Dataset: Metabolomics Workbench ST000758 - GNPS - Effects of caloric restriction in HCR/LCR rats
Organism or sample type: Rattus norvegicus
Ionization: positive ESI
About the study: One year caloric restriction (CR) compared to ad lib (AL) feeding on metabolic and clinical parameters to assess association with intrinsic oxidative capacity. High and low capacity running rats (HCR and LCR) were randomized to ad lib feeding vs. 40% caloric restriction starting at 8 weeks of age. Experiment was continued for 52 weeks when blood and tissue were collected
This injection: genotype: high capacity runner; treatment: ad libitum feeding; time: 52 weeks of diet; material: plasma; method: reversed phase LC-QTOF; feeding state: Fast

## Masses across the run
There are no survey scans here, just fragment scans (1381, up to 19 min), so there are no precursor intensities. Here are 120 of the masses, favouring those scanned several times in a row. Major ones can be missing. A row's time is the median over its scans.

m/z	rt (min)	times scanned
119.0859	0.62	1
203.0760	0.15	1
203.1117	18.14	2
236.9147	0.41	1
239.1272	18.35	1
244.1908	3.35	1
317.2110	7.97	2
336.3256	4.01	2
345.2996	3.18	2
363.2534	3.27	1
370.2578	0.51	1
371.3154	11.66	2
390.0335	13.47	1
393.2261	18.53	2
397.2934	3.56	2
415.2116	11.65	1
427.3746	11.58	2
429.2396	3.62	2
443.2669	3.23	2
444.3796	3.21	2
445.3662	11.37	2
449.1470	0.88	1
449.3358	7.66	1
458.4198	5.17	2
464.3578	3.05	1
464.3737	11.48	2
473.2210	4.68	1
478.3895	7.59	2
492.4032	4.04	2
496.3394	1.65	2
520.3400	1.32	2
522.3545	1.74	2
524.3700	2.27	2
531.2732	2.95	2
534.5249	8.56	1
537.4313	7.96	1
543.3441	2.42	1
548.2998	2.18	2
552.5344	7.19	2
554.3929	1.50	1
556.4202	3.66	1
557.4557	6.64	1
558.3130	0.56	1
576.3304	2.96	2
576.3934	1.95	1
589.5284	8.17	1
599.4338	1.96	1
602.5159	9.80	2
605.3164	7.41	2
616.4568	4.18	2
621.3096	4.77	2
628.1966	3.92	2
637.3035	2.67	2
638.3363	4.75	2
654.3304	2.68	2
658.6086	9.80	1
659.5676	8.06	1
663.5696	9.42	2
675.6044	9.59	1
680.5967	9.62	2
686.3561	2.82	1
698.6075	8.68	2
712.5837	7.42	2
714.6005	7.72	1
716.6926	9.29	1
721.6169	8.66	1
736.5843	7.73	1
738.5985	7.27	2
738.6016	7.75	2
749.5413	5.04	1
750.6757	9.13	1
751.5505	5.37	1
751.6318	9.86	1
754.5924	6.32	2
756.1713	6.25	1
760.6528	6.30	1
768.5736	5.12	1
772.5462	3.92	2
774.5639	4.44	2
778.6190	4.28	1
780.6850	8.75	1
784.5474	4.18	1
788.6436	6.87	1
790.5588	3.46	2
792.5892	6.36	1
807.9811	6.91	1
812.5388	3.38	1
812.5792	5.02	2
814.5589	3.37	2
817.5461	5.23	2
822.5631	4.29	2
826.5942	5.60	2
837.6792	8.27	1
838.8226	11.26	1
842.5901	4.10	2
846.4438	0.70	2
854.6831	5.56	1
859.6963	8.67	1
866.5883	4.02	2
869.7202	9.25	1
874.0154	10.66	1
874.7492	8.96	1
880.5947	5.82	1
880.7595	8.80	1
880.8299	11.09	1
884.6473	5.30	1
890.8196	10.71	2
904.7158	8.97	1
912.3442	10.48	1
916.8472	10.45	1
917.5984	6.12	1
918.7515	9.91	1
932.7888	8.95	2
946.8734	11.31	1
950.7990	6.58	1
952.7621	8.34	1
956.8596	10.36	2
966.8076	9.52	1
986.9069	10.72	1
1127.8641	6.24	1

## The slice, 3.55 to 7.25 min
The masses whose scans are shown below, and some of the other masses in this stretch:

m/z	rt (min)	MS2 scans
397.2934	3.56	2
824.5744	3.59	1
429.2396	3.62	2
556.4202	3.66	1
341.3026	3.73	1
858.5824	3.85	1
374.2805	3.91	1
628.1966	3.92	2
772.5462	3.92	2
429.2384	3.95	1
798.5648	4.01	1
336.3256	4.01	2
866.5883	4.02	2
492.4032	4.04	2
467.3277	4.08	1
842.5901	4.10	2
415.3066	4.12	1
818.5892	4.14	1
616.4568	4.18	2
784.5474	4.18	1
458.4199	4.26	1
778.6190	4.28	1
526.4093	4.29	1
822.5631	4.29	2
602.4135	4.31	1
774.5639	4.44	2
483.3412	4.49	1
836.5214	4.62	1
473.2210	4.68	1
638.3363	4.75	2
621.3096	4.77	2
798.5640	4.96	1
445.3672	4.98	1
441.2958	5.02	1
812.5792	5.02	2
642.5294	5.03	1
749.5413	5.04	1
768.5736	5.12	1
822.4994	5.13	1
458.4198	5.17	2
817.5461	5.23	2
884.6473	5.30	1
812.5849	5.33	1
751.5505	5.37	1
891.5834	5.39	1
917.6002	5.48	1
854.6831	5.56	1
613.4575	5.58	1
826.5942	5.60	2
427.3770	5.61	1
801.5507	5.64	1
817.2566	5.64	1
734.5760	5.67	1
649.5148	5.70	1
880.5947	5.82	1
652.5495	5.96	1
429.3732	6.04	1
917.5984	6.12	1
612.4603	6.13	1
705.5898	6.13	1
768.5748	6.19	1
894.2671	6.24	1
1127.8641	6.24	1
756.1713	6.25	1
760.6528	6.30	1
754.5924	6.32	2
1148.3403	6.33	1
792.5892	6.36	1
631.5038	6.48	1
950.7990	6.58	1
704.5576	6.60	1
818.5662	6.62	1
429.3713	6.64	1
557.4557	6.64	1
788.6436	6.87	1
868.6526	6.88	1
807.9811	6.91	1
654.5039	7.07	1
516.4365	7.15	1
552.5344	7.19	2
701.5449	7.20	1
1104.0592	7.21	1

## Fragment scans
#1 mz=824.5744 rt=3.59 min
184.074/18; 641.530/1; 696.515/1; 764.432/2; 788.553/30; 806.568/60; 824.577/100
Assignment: Tentative composition C46H81NO9P+. The selected precursor is its M+2 isotope peak.

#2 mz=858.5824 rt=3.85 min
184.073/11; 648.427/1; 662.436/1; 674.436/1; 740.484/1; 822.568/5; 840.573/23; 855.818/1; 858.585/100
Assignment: Precursor loses H2O to 840.573, 2 H2O to 822.568. No confident formula. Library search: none.

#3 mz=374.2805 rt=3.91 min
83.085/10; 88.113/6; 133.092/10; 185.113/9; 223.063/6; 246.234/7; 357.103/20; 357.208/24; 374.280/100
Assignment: Small ions: 88.113 C5H14N+, 83.085 C6H11+. No confident formula. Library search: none.

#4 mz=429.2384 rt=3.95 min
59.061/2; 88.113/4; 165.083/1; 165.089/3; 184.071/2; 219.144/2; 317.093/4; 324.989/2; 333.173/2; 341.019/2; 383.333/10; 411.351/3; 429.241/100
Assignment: Small ions: 88.113 C5H14N+, 59.061 C2H7N2+. No confident formula. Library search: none.

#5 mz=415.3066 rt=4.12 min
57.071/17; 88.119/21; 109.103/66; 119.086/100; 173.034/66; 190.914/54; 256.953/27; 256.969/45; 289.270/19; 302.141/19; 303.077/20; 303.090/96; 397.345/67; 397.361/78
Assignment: Small ions: 119.086 C9H11+. No confident formula. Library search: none.

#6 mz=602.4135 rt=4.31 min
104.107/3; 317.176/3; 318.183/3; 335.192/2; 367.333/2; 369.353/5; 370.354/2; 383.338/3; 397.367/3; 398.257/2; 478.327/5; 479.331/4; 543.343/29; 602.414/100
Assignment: A weak lead: PC O-22:0, C30H62NO7P, [M+Na]+. (p = 0.58).
Peaks:
  104.107 C5H14NO+
  369.353 C27H45+
  397.367 C25H49O3+
  478.327 C22H50NNaO6P+
  479.331 C28H48O4P+
  543.343 C27H53NaO7P+
  602.414 C30H62NNaO7P+ (precursor)

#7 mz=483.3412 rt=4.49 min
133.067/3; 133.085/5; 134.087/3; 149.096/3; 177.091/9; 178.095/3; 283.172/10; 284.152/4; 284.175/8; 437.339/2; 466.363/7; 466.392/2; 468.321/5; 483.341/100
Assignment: Precursor loses CH2O2 to 437.339. No confident formula. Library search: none.

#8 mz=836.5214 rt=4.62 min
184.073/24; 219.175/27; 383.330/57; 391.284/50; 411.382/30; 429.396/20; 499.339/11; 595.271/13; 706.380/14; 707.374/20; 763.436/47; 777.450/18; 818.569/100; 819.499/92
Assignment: Precursor loses NH3 to 819.499, C3H9N to 777.450. No confident formula. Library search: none.

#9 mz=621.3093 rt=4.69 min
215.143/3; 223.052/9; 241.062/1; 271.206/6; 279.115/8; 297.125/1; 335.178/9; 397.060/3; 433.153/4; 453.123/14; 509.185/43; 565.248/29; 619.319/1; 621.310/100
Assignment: Likely formula C33H50O7P2 ([M+H]+, ion C33H51O7P2+). (p = 0.95). Class: Benzene and substituted derivatives.
Peaks:
  215.143 C15H19O+
  223.052 C11H12O3P+
  271.206 C19H27O+
  279.115 C15H20O3P+
  335.178 C19H28O3P+
  397.060 C17H19O7P2+
  433.153 C19H31O7P2+
  453.123 C21H27O7P2+
  509.185 C25H35O7P2+
  565.248 C29H43O7P2+
  621.310 C33H51O7P2+ (precursor)

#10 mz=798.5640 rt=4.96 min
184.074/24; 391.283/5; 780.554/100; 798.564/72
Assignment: Likely formula C44H80NO9P ([M+H]+, ion C44H81NO9P+). (p = 0.91). Class: Glycerophospholipids.
Peaks:
  184.074 C5H15NO4P+
  391.283 C24H39O4+
  780.554 C44H79NO8P+
  798.564 C44H81NO9P+ (precursor)

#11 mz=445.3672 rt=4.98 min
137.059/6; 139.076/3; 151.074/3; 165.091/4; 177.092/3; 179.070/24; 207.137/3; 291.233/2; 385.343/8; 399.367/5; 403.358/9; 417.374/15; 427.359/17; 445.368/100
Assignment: Ion formula C29H49O3+; adduct and structure open. (p = 0.97). Class: Prenol lipids.
Peaks:
  137.059 C8H9O2+
  139.076 C8H11O2+
  165.091 C10H13O2+
  177.092 C11H13O2+
  179.070 C10H11O3+
  291.233 C19H31O2+
  403.358 C27H47O2+
  417.374 C28H49O2+
  427.359 C29H47O2+
  445.368 C29H49O3+ (precursor)
Possible structures for C29H48O3 [M+H]+ (probability):
  CC(=O)Oc1cc(C)c2c(c1)CCC(C)(CCCC(C)CCCC(C)CCCC(C)C)O2 (0.21)
  b-hydroxy-4b-methyl-5a-cholest-7-ene-4a-carboxylate, CC(C)CCCC(C)C1CCC2C3=CCC4C(C)(CCC(O)C4(C)C(=O)O)C3CCC21C (0.04)
  Cc1c(C)c2c(c(C)c1O)C(=O)CC(C)(CCCC(C)CCCC(C)CCCC(C)C)O2 (0.03)
  Cc1c(O)c(C)c2c(c1C=O)OC(C)(CCCC(C)CCCC(C)CCCC(C)C)CC2 (0.03)
  Cc1cc2c(c(C)c1OC=O)CCC(C)(CCCC(C)CCCC(C)CCCC(C)C)O2 (0.03)
  something else (0.66)

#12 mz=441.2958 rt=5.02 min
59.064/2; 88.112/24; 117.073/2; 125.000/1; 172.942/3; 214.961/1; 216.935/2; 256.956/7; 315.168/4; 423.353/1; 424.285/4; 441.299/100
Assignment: Ion formula C26H42NaO4+; adduct and structure open. This ion alone may not settle the call.

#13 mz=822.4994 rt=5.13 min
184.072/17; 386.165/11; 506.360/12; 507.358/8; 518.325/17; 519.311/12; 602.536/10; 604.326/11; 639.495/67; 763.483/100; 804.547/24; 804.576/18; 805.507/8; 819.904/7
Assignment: Tentative composition C48H69N3NaO7+. This ion alone may not settle the call. (p = 0.65).
Peaks:
  763.483 C47H66NNaO6+•

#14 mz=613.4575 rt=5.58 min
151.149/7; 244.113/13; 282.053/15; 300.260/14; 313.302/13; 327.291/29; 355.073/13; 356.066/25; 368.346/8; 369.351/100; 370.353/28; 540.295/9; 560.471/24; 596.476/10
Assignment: Small ions: 151.149 C11H19+. No confident formula. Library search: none.

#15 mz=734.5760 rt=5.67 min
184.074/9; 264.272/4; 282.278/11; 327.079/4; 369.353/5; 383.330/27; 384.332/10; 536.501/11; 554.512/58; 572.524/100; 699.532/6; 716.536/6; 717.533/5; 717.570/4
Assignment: Ion formula C40H80NO10+; adduct and structure open. This scan alone may not settle the call.

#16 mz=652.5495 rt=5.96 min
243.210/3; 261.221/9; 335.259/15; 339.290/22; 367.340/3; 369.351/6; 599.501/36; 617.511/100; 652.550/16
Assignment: Tentative composition C39H74NO6+. The call may need more than this one scan.

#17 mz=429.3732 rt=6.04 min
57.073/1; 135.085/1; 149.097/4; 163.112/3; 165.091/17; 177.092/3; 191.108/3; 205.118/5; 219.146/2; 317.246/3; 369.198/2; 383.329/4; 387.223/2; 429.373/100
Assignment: Ion formula C29H49O2+; adduct and structure open. (p = 0.96).
Peaks:
  149.097 C10H13O+
  163.112 C11H15O+
  165.091 C10H13O2+
  177.092 C11H13O2+
  191.108 C12H15O2+
  429.373 C29H49O2+ (precursor)

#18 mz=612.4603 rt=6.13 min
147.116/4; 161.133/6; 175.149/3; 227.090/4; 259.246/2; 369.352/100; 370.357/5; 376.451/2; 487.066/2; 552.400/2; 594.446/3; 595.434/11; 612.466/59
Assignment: Likely formula C38H58O5 ([M+NH4]+, ion C38H62NO5+). (p = 0.91). Class: Steroids and steroid derivatives.
Peaks:
  161.133 C12H17+
  369.352 C27H45+
  595.434 C38H59O5+
  612.466 C38H62NO5+ (precursor)
Possible structures for C38H58O5 [M+NH4]+ (probability):
  COc1cc(CC(=O)OC2CCC3(C)C(=CCC4C3CCC3(C)C(C(C)CCCC(C)C)CCC43)C2)cc(OC)c1OC (0.44)
  CCCCCCCCC1CCC2C3CC=C4CC(OC(=O)Cc5cc(OC)c(OC)c(OC)c5)CCC4(C)C3CCC12C (0.14)
  COc1cc(CCC(=O)OC2CCC3(C)C(=CCC4C3CCC3(C)C(C(C)CCCC(C)C)CCC43)C2)cc(OC)c1O (in silico) (0.03)
  something else (0.39)

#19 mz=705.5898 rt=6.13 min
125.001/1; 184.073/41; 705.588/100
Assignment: [M+H]+ of SM 34:0;O2, C39H81N2O6P (rule-based lipid annotation).
Peaks:
  184.073 C5H15NO4P+
  705.588 C39H82N2O6P+ (precursor)

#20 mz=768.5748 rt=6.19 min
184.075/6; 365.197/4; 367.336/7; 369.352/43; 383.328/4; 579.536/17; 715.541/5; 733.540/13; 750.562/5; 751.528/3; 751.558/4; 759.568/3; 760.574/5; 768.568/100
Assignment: Level 3: PG 34:0 | C40H79O10P | [M+NH4]+.
Peaks:
  365.197 C20H29O6+
  367.336 C27H43+
  369.352 C27H45+
  579.536 C37H71O4+
  733.540 C40H78O9P+
  750.562 C40H81NO9P+
  768.568 C40H83NO10P+ (precursor)

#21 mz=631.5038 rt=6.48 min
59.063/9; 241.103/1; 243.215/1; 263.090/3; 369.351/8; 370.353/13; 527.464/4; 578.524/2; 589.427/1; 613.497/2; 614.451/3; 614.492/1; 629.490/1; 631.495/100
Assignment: Precursor loses H2O to 613.497. No confident formula. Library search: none.

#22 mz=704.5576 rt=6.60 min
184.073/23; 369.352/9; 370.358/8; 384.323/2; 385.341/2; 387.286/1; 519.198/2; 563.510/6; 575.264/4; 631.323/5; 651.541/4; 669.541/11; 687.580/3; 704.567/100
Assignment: [M+H]+ of PC O-31:1, C39H78NO7P (rule-based lipid annotation).
Peaks:
  184.073 C5H15NO4P+
  369.352 C27H45+
  704.567 C39H79NO7P+ (precursor)

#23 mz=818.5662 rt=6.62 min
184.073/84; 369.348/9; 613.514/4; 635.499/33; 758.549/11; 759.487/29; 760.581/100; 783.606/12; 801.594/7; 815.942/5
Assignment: Tentative composition C45H82NNaO8P+.

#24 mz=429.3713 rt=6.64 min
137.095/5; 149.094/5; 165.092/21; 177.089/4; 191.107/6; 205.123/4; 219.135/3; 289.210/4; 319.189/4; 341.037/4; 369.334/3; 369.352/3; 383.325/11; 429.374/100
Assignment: Ion formula C29H49O2+; adduct and structure open.

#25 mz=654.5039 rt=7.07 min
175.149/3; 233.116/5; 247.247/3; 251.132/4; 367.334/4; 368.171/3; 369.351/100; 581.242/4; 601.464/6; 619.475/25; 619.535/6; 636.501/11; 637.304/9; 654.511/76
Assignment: Tentative composition C39H69NNaO5+. This ion alone may not settle the call. (p = 0.81).
Peaks:
  233.116 C12H18NaO3+
  636.501 C39H67NNaO4+
  654.511 C39H69NNaO5+ (precursor)

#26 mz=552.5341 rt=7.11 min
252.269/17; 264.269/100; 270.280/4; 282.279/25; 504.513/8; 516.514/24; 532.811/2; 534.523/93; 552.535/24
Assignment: Lipid: Cer 18:1;O2/17:0 (C35H69NO3, [M+H]+).
Peaks:
  252.269 C17H34N+
  264.269 C18H34N+
  270.280 C17H36NO+
  282.279 C18H36NO+
  504.513 C34H66NO+
  516.514 C35H66NO+
  534.523 C35H68NO2+
  552.535 C35H70NO3+ (precursor)

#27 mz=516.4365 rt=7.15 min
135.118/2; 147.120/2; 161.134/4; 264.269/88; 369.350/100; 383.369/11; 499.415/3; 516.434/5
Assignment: Candidate ion formulas, none certain: C28H58N3O5+ 0.11. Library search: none.

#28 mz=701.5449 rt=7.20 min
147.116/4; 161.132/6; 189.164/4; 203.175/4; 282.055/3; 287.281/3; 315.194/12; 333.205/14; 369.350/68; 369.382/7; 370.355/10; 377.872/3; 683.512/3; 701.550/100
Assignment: Candidate ion formulas, none certain: C42H73N2O6+ 0.22. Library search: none.

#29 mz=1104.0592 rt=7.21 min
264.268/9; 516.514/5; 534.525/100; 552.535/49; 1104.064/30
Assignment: Appears at about the same time as scan 26, and the two masses fit one molecule, C35H69NO3, as [M+H]+ there and [2M+H]+ here. That would make the ion C70H139N2O6+.

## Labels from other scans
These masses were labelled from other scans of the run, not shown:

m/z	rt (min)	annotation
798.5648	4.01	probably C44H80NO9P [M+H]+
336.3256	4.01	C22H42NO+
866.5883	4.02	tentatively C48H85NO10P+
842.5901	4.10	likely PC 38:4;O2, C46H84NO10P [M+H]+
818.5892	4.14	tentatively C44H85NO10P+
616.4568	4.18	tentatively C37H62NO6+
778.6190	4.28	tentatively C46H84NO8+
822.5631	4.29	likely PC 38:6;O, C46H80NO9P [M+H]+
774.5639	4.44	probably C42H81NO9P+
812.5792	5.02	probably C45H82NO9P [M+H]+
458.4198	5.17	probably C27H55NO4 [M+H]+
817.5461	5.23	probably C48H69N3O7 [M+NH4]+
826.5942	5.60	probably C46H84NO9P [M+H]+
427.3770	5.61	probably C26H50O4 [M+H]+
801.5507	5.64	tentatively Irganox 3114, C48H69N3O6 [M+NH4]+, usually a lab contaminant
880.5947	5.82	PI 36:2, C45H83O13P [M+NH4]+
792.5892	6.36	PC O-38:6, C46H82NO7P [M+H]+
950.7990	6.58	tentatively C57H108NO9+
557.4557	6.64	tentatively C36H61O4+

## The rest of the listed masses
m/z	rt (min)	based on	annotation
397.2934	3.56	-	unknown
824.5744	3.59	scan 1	perhaps an isotope peak of C46H81NO9P+
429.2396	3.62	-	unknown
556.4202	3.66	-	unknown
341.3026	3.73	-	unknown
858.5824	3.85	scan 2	unknown
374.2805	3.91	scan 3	unknown
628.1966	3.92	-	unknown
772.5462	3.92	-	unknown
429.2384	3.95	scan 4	unknown
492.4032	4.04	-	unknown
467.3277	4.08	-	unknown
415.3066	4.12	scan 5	unknown
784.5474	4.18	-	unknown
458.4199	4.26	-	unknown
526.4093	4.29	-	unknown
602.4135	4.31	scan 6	tentatively PC O-22:0, C30H62NO7P [M+Na]+
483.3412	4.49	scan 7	unknown
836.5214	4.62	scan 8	unknown
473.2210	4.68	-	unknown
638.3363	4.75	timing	probably [M+NH4]+ of the molecule that gives 621.3096 (C33H50O7P2)
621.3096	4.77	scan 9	probably C33H50O7P2 [M+H]+
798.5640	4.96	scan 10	probably C44H80NO9P [M+H]+
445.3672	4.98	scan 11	C29H49O3+
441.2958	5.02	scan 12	probably C26H42NaO4+
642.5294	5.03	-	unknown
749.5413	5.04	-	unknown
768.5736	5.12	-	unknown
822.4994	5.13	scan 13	tentatively C48H69N3NaO7+
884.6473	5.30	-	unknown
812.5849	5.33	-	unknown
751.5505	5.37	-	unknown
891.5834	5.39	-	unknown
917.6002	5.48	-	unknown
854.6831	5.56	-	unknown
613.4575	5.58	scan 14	unknown
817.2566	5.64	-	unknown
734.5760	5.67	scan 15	probably C40H80NO10+
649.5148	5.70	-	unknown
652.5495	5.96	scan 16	tentatively C39H74NO6+
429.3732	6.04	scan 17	C29H49O2+
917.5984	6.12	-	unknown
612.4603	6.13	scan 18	probably C38H58O5 [M+NH4]+
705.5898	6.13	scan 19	SM 34:0;O2, C39H81N2O6P [M+H]+
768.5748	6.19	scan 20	PG 34:0 or its isomer BMP, C40H79O10P [M+NH4]+
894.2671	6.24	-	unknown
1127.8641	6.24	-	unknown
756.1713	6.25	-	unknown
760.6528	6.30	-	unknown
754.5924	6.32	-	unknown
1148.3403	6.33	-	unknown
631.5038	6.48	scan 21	unknown
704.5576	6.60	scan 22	PC O-31:1, C39H78NO7P [M+H]+
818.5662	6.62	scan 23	tentatively C45H82NNaO8P+
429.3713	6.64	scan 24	probably C29H49O2+
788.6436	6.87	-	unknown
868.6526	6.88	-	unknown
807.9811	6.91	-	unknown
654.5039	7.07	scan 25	tentatively C39H69NNaO5+
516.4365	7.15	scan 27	unknown
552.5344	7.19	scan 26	Cer 18:1;O2/17:0, C35H69NO3 [M+H]+
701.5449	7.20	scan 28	unknown
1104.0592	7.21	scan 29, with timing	probably [2M+H]+ of the molecule that gives 552.5344 (Cer 18:1;O2/17:0)

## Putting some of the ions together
- At 4.77 min, 2 masses probably come from one molecule, C33H50O7P2: 621.3096 [M+H]+ and 638.3363 [M+NH4]+.
- At 7.19 min, 2 masses probably come from one molecule, Cer 18:1;O2/17:0 (C35H69NO3): 552.5344 [M+H]+ and 1104.0592 [2M+H]+.